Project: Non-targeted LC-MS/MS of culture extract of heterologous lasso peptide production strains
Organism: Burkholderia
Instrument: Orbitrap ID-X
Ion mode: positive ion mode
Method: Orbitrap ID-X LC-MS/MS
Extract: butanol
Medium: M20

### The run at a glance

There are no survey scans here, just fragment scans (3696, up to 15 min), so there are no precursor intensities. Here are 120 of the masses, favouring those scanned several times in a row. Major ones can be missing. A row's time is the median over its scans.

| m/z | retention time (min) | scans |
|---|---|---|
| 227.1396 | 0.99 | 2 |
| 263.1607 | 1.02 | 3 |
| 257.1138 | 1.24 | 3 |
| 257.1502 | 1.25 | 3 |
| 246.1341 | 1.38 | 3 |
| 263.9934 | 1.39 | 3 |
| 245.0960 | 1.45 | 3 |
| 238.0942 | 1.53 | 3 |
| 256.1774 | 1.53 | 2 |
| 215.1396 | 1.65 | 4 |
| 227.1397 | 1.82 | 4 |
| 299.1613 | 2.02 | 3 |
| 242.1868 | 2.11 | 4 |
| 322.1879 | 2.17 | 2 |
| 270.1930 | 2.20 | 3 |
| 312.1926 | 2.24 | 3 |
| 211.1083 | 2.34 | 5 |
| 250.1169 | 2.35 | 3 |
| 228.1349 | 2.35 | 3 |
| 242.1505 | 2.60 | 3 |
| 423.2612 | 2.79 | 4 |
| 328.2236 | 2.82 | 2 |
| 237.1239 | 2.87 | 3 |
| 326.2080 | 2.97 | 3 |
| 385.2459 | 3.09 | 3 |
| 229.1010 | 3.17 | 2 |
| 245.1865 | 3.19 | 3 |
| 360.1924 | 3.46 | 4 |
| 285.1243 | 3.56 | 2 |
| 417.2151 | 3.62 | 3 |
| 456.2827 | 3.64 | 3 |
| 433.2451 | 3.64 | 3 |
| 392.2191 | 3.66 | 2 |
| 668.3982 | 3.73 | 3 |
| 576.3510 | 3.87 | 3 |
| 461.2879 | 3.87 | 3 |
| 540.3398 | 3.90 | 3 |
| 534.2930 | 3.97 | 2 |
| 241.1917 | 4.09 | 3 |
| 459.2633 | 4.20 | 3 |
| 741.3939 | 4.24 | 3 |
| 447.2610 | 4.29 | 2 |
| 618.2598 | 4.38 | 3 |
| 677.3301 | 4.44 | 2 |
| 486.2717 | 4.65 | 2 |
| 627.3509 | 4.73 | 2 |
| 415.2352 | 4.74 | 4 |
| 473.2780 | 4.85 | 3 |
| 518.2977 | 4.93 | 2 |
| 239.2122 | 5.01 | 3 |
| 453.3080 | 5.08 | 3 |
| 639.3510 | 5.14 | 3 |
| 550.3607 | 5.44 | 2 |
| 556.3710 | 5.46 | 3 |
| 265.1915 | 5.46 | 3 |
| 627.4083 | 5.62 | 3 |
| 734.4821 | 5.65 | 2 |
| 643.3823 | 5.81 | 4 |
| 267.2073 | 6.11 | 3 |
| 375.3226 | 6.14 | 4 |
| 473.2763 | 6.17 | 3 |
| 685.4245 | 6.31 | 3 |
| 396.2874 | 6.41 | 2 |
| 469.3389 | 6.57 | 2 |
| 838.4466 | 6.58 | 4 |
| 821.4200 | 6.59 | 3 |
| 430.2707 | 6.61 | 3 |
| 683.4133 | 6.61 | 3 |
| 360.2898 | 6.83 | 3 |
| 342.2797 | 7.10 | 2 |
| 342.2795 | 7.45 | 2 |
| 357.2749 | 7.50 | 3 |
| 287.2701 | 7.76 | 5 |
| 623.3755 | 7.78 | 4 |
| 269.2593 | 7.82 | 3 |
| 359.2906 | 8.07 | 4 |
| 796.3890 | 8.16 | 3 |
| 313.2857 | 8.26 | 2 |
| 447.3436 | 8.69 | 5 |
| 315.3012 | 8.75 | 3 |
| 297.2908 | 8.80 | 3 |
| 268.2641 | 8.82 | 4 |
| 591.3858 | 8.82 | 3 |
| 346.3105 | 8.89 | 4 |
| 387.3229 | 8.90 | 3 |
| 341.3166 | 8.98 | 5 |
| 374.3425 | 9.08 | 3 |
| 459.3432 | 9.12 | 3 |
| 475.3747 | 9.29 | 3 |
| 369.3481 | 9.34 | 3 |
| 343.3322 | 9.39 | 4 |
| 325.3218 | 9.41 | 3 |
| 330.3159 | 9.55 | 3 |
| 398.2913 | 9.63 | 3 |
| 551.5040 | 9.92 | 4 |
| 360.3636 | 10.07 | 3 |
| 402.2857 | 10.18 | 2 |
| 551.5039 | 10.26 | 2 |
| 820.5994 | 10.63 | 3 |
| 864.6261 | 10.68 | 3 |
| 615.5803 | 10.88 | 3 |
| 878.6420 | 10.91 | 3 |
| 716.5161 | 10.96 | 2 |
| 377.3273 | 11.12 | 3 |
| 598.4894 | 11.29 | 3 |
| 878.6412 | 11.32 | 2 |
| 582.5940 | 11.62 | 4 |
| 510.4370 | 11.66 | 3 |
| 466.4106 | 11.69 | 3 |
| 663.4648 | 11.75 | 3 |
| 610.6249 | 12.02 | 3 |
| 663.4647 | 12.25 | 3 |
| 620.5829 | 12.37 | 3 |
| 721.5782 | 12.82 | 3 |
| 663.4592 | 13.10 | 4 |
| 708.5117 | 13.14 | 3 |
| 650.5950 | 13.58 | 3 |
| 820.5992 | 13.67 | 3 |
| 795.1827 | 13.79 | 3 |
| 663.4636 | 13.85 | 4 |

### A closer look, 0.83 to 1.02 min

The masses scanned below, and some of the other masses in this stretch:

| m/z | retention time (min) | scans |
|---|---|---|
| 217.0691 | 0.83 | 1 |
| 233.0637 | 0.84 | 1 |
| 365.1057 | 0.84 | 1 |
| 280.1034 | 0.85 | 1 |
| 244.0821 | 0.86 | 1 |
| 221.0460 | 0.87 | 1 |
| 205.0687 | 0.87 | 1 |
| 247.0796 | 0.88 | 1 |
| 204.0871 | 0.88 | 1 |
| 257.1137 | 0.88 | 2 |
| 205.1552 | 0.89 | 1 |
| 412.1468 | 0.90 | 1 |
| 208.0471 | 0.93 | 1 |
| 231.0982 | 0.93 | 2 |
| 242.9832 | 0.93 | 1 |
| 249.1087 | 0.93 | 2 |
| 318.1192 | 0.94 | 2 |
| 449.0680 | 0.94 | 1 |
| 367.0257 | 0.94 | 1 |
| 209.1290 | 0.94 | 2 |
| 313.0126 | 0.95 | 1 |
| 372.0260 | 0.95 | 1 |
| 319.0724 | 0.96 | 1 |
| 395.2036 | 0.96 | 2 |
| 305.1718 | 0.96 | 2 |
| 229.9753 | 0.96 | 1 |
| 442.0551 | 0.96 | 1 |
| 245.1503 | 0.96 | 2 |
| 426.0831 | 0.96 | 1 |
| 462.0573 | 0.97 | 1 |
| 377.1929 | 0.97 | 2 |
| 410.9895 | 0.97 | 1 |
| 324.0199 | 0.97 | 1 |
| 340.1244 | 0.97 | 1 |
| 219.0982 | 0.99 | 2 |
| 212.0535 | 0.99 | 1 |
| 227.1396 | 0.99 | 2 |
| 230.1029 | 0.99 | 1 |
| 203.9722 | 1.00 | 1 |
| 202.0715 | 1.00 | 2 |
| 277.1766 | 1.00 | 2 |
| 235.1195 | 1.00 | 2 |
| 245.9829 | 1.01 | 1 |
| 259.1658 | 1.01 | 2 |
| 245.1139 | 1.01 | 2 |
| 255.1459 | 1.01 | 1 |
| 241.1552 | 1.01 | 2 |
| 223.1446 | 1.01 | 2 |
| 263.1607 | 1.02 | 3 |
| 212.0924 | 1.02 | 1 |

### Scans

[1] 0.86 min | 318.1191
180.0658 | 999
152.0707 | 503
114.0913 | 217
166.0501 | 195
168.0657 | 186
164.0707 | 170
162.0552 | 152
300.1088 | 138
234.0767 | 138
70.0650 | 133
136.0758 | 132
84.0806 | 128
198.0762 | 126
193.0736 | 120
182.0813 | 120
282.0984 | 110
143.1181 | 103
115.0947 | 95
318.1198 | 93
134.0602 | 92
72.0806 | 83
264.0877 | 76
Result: The ion is C13H20NO8+. (p = 1.00).
Annotated peaks:
  318.1198 = C13H20NO8+ (precursor)
  300.1088 = C13H18NO7+
  282.0984 = C13H16NO6+
  264.0877 = C13H14NO5+
  234.0767 = C12H12NO4+
  198.0762 = C9H12NO4+
  193.0736 = C10H11NO3+•
  182.0813 = C9H12NO3+
  180.0658 = C9H10NO3+
  168.0657 = C8H10NO3+
  166.0501 = C8H8NO3+
  164.0707 = C9H10NO2+
  162.0552 = C9H8NO2+
  152.0707 = C8H10NO2+
  136.0758 = C8H10NO+
  134.0602 = C8H8NO+
  114.0913 = C6H12NO+
  84.0806 = C5H10N+
  72.0806 = C4H10N+
  70.0650 = C4H8N+

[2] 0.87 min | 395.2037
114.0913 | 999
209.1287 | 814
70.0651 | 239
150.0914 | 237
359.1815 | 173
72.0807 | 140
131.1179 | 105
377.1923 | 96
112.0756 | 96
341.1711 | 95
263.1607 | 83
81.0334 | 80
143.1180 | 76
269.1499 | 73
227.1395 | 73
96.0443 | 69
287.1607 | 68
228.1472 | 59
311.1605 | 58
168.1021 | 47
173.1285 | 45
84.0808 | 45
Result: Mass differences fit 2 H2O to 359.1815. Formula candidates: C16H31N2O9+ 0.58. The first would be C16H30N2O9 as [M+H]+. Assuming C16H31N2O9+: assigned product ions: 377.1923 C16H29N2O8+, 359.1815 C16H27N2O7+, 341.1711 C16H25N2O6+, 311.1605 C15H23N2O5+, 287.1607 C13H23N2O5+, 269.1499 C13H21N2O4+, 263.1607 C11H23N2O5+, 227.1395 C11H19N2O3+, 209.1287 C11H17N2O2+, 173.1285 C8H17N2O2+, 168.1021 C9H14NO2+, 150.0914 C9H12NO+, 143.1180 C7H15N2O+, 131.1179 C6H15N2O+, 114.0913 C6H12NO+, 112.0756 C6H10NO+, 96.0443 C5H6NO+, 84.0808 C5H10N+, 81.0334 C5H5O+, 72.0807 C4H10N+, 70.0651 C4H8N+. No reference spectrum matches.

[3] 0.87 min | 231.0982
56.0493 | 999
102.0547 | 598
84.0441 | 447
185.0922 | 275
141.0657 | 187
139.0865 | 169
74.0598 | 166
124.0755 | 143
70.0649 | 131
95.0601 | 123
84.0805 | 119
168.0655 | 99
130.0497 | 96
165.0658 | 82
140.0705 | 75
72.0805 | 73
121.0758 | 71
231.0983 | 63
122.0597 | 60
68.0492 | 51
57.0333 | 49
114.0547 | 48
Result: The ion is C9H15N2O5+. (p = 1.00).
Annotated peaks:
  231.0983 = C9H15N2O5+ (precursor)
  185.0922 = C8H13N2O3+
  168.0655 = C8H10NO3+
  165.0658 = C8H9N2O2+
  141.0657 = C6H9N2O2+
  140.0705 = C7H10NO2+
  139.0865 = C7H11N2O+
  130.0497 = C5H8NO3+
  124.0755 = C7H10NO+
  122.0597 = C7H8NO+
  121.0758 = C7H9N2+
  114.0547 = C5H8NO2+
  102.0547 = C4H8NO2+
  95.0601 = C5H7N2+
  84.0805 = C5H10N+
  84.0441 = C4H6NO+
  74.0598 = C3H8NO+
  72.0805 = C4H10N+
  70.0649 = C4H8N+
  68.0492 = C4H6N+
  57.0333 = C3H5O+
  56.0493 = C3H6N+

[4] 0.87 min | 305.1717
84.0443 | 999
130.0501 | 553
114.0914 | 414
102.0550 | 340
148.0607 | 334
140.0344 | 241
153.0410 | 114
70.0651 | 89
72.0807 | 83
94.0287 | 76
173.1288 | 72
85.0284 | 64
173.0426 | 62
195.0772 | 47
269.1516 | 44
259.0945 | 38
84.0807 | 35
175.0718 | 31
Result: By mass alone: 173.1288 C8H17N2O2+, 130.0501 C5H8NO3+, 114.0914 C6H12NO+, 102.0550 C4H8NO2+, 94.0287 C5H4NO+, 85.0284 C4H5O2+, 84.0443 C4H6NO+, 72.0807 C4H10N+, 70.0651 C4H8N+. Possible markers: 84.0443 (glutamate or glutamine fragment). Formula: undetermined. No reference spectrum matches.

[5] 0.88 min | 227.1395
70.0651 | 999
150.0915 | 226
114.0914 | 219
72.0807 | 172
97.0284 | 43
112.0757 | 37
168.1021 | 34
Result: Ion C11H19N2O3+, likely [M+H]+ of C11H18N2O3; structure open. (p = 0.74).
Annotated peaks:
  150.0915 = C9H12NO+
  114.0914 = C6H12NO+
  97.0284 = C5H5O2+
  72.0807 = C4H10N+
  70.0651 = C4H8N+

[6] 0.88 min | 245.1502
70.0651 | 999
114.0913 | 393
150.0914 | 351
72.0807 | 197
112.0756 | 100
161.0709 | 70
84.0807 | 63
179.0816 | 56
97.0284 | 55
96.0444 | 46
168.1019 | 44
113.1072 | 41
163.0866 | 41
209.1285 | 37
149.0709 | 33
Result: The ion is C11H21N2O4+. (p = 0.98).
Annotated peaks:
  179.0816 = C9H11N2O2+
  168.1019 = C9H14NO2+
  163.0866 = C9H11N2O+
  161.0709 = C9H9N2O+
  150.0914 = C9H12NO+
  114.0913 = C6H12NO+
  113.1072 = C6H13N2+
  112.0756 = C6H10NO+
  97.0284 = C5H5O2+
  96.0444 = C5H6NO+
  84.0807 = C5H10N+
  72.0807 = C4H10N+
  70.0651 = C4H8N+

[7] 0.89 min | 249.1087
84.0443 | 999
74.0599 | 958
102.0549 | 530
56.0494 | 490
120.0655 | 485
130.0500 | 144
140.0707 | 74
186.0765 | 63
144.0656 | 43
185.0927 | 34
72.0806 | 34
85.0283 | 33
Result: Likely gamma-glutamylthreonine, CC(O)C(NC(=O)CCC(N)C(=O)O)C(=O)O (C9H16N2O6, [M+H]+). (p = 0.77).
Annotated peaks:
  186.0765 = C8H12NO4+
  144.0656 = C6H10NO3+
  140.0707 = C7H10NO2+
  130.0500 = C5H8NO3+ (piece *C(=O)CCC(N)C(=O)O)
  120.0655 = C4H10NO3+ (piece *NC(C(=O)O)C(C)O)
  102.0549 = C4H8NO2+ (piece *CCC(N)C(=O)O)
  84.0443 = C4H6NO+
  74.0599 = C3H8NO+
  56.0494 = C3H6N+
Ranked candidates for C9H16N2O6 [M+H]+:
  0.77 gamma-glutamylthreonine, CC(O)C(NC(=O)CCC(N)C(=O)O)C(=O)O
  0.23 something else

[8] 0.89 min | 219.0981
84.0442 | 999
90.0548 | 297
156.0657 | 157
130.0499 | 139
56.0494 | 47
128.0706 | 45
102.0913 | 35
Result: C8H14N2O5, [M+H]+: Gamma-Glutamylalanine or an isomer (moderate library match). CC(NC(=O)CCC(N)C(=O)O)C(=O)O. Class: Carboxylic acids and derivatives.
Annotated peaks:
  156.0657 = C7H10NO3+
  130.0499 = C5H8NO3+
  128.0706 = C6H10NO2+
  90.0548 = C3H8NO2+
  84.0442 = C4H6NO+
  56.0494 = C3H6N+

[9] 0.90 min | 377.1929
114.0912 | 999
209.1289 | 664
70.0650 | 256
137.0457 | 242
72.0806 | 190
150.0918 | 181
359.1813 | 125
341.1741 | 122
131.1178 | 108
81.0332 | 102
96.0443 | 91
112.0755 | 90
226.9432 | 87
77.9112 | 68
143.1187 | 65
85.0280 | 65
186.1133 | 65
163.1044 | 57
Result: Mass differences fit H2O to 359.1813. Formula candidates: C16H29N2O8+ 0.70. The first would be C16H28N2O8 as [M+H]+. Assuming C16H29N2O8+: assigned product ions: 359.1813 C16H27N2O7+, 209.1289 C11H17N2O2+, 186.1133 C9H16NO3+, 150.0918 C9H12NO+, 143.1187 C7H15N2O+, 131.1178 C6H15N2O+, 114.0912 C6H12NO+, 112.0755 C6H10NO+, 96.0443 C5H6NO+, 85.0280 C4H5O2+, 81.0332 C5H5O+, 72.0806 C4H10N+, 70.0650 C4H8N+. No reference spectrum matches.

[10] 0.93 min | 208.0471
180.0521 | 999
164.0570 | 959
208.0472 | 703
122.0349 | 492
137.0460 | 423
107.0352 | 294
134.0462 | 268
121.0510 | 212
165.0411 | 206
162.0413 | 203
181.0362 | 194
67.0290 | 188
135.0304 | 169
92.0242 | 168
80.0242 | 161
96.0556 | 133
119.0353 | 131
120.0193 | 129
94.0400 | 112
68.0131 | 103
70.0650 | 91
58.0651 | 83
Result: Ion C7H6N5O3+, likely [M+H]+ of C7H5N5O3; structure open. (p = 1.00).
Annotated peaks:
  208.0472 = C7H6N5O3+ (precursor)
  181.0362 = C6H5N4O3+
  180.0521 = C6H6N5O2+
  165.0411 = C6H5N4O2+
  164.0570 = C6H6N5O+
  162.0413 = C6H4N5O+
  137.0460 = C5H5N4O+
  135.0304 = C5H3N4O+
  134.0462 = C5H4N5+
  122.0349 = C5H4N3O+
  121.0510 = C5H5N4+
  119.0353 = C5H3N4+
  107.0352 = C4H3N4+
  96.0556 = C4H6N3+
  94.0400 = C4H4N3+
  92.0242 = C4H2N3+
  80.0242 = C3H2N3+
  68.0131 = C3H2NO+
  67.0290 = C3H3N2+
Ranked candidates for C7H5N5O3 [M+H]+:
  0.23 Pterin-6-carboxylic acid, N=c1nc(O)c2nc(C(=O)O)cnc2[nH]1
  0.77 something else

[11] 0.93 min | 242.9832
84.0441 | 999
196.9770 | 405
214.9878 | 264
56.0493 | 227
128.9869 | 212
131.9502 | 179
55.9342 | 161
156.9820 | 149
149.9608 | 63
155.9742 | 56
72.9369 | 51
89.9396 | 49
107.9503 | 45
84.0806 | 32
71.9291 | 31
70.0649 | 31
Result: Likely iron adduct ion: FeC7H9NO5+. (p = 0.84)

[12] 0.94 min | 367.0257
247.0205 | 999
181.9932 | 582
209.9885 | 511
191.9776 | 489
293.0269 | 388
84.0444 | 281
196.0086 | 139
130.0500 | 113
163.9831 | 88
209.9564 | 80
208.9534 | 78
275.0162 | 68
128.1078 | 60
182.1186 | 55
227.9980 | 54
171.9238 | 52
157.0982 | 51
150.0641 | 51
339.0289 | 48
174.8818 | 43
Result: By mass alone: 130.0500 C5H8NO3+, 84.0444 C4H6NO+. Possible markers: 84.0444 (glutamate or glutamine fragment). Formula: undetermined. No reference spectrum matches.

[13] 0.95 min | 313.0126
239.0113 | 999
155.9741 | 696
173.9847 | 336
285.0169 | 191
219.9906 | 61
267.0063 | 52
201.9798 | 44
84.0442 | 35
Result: Mass differences fit CO to 285.0169, C2H2O3 to 239.0113. Formula: undetermined. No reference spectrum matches.

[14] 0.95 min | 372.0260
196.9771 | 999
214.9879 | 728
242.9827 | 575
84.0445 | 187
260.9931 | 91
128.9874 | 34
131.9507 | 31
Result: Likely inorganic or metal-containing ion. (p = 0.80)

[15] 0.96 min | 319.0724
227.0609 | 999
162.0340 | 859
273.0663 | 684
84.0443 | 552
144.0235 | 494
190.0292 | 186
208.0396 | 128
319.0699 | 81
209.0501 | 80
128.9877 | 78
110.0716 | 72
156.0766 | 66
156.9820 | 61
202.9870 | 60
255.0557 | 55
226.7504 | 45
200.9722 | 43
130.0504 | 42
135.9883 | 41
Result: Mass differences fit CH2O2 to 273.0663, C5H7NO3 to 190.0292. By mass alone: 156.0766 C6H10N3O2+, 84.0443 C4H6NO+. Possible markers: 84.0443 (glutamate or glutamine fragment). Formula: undetermined. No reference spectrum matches.

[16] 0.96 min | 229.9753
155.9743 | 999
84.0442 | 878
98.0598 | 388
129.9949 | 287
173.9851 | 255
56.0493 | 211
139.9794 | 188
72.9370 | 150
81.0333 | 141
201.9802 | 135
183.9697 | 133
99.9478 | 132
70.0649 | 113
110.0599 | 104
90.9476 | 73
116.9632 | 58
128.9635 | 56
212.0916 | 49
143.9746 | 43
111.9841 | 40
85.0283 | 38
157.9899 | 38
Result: Likely iron adduct ion: FeC6H8NO5+. (p = 0.86)

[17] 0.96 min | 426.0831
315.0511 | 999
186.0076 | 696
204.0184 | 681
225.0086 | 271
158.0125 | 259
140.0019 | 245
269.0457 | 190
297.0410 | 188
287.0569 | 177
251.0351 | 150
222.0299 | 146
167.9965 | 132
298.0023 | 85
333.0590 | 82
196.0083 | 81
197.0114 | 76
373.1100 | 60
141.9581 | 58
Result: Likely metal adduct ion. (p = 0.50)

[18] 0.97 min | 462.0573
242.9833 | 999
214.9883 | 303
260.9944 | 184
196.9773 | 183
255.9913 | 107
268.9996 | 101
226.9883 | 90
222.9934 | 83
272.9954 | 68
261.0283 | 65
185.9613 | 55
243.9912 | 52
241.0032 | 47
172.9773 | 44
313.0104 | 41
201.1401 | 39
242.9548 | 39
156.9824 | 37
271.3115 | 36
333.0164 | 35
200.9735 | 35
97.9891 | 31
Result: Formula: undetermined. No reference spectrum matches.

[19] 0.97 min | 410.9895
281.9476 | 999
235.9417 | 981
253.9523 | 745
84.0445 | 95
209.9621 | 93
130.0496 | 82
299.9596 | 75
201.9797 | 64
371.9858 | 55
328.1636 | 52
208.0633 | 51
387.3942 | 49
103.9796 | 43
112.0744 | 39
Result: Likely inorganic or metal-containing ion. (p = 0.80)

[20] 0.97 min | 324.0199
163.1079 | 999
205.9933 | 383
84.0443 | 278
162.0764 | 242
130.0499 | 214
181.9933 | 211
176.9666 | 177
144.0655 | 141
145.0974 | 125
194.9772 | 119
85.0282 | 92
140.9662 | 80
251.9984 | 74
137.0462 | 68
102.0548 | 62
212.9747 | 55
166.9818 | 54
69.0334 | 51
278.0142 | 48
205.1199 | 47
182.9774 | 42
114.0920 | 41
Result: Mass differences fit C5H7NO3 to 194.9772. By mass alone: 102.0548 C4H8NO2+, 85.0282 C4H5O2+, 84.0443 C4H6NO+, 69.0334 C4H5O+. Possible markers: 84.0443 (glutamate or glutamine fragment). Formula: undetermined. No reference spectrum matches.

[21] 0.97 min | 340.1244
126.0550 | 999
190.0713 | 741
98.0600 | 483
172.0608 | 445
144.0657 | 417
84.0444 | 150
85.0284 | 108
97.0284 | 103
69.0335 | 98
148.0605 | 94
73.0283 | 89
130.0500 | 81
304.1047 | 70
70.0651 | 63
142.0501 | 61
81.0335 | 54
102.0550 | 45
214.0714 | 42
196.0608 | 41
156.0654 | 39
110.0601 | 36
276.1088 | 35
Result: Ion C12H22NO10+, likely [M+H]+ of C12H21NO10; structure open. (p = 0.95).
Annotated peaks:
  214.0714 = C9H12NO5+
  196.0608 = C9H10NO4+
  190.0713 = C7H12NO5+
  172.0608 = C7H10NO4+
  148.0605 = C5H10NO4+
  144.0657 = C6H10NO3+
  142.0501 = C6H8NO3+
  130.0500 = C5H8NO3+
  126.0550 = C6H8NO2+
  102.0550 = C4H8NO2+
  98.0600 = C5H8NO+
  97.0284 = C5H5O2+
  85.0284 = C4H5O2+
  84.0444 = C4H6NO+
  81.0335 = C5H5O+
  73.0283 = C3H5O2+
  70.0651 = C4H8N+
  69.0335 = C4H5O+

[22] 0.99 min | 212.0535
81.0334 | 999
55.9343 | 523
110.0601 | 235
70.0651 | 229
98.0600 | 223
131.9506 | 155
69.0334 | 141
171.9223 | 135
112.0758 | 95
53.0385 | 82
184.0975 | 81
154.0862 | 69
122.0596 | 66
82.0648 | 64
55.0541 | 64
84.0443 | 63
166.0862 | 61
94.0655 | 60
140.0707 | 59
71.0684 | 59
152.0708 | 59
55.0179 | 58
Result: By mass alone: 140.0707 C7H10NO2+, 112.0758 C6H10NO+, 110.0601 C6H8NO+, 98.0600 C5H8NO+, 84.0443 C4H6NO+, 82.0648 C5H8N+, 81.0334 C5H5O+, 70.0651 C4H8N+, 69.0334 C4H5O+, 55.0541 C4H7+, 55.0179 C3H3O+, 53.0385 C4H5+. Possible markers: 70.0651 (proline immonium). Formula: undetermined. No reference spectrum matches.

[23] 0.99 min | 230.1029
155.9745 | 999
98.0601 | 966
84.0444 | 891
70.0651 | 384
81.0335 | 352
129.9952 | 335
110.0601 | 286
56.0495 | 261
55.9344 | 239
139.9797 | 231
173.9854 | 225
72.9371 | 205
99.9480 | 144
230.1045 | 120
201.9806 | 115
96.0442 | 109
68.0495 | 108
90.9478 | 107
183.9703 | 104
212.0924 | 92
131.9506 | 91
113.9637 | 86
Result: Best ion formula, uncertain: C10H16NO5+. (p = 0.82).
Annotated peaks:
  230.1045 = C10H16NO5+ (precursor)
  212.0924 = C10H14NO4+
  110.0601 = C6H8NO+
  98.0601 = C5H8NO+
  96.0442 = C5H6NO+
  84.0444 = C4H6NO+
  81.0335 = C5H5O+
  70.0651 = C4H8N+
  68.0495 = C4H6N+
  56.0495 = C3H6N+

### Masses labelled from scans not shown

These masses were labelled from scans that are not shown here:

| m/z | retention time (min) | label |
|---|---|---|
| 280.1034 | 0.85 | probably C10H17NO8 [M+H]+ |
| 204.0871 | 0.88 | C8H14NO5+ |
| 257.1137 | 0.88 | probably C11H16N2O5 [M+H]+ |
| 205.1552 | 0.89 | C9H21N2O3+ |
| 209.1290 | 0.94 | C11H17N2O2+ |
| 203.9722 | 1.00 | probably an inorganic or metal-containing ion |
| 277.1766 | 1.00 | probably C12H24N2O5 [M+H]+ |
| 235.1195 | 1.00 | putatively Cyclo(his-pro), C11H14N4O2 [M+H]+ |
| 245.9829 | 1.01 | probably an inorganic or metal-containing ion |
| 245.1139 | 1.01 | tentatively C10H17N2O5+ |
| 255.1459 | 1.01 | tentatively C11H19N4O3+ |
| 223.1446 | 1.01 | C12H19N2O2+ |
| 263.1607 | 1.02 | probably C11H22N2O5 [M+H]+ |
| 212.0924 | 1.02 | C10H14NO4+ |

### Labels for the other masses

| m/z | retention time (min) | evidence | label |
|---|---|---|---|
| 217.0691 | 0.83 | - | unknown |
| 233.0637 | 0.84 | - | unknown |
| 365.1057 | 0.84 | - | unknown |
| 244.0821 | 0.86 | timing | probably [M+H-2H2O]+ of the molecule that gives 280.1034 (C10H17NO8) |
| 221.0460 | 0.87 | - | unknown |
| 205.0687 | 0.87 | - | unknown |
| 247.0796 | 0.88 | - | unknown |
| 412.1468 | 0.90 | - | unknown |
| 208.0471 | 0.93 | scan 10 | probably C7H5N5O3 [M+H]+ |
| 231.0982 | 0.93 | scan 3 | C9H15N2O5+ |
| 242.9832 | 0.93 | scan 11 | probably an iron adduct ion |
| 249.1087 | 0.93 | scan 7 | likely gamma-glutamylthreonine, C9H16N2O6 [M+H]+ |
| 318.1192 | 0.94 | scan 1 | C13H20NO8+ |
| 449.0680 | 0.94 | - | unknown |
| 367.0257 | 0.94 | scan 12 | unknown |
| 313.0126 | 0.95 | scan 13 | unknown |
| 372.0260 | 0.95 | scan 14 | probably an inorganic or metal-containing ion |
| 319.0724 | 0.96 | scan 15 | unknown |
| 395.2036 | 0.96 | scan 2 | unknown |
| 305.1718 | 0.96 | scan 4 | unknown |
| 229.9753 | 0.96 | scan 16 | probably an iron adduct ion |
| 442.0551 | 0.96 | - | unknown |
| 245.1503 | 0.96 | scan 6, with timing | probably [M+H-H2O]+ of the molecule that gives 263.1607 (C11H22N2O5) |
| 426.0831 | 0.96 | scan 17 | probably a metal adduct ion |
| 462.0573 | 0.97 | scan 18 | unknown |
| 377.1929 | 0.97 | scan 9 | unknown |
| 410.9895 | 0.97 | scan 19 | probably an inorganic or metal-containing ion |
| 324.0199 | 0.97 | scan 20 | unknown |
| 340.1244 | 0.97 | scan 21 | probably C12H21NO10 [M+H]+ |
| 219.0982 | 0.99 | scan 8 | tentatively Gamma-Glutamylalanine or an isomer, C8H14N2O5 [M+H]+ |
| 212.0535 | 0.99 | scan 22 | unknown |
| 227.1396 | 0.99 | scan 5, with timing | probably [M+H-2H2O]+ of the molecule that gives 263.1607 (C11H22N2O5) |
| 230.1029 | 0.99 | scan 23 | tentatively C10H16NO5+ |
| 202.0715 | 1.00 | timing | probably [M+H-NH3]+ of the molecule that gives 219.0982 (tentatively Gamma-Glutamylalanine or an isomer) |
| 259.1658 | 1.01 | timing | probably [M+H-H2O]+ of the molecule that gives 277.1766 (C12H24N2O5) |
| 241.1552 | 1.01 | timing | probably [M+H-2H2O]+ of the molecule that gives 277.1766 (C12H24N2O5) |

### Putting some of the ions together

- At 0.85 min, 2 masses probably come from one molecule, C10H17NO8: 280.1034 [M+H]+ and 244.0821 [M+H-2H2O]+.
- At 0.99 min, 2 masses probably come from one molecule, tentatively Gamma-Glutamylalanine or an isomer (C8H14N2O5): 219.0982 [M+H]+ and 202.0715 [M+H-NH3]+.
- At 1.00 min, 3 masses probably come from one molecule, C12H24N2O5: 277.1766 [M+H]+, 259.1658 [M+H-H2O]+ and 241.1552 [M+H-2H2O]+.
- At 1.02 min, 3 masses probably come from one molecule, C11H22N2O5: 263.1607 [M+H]+, 245.1503 [M+H-H2O]+ and 227.1396 [M+H-2H2O]+.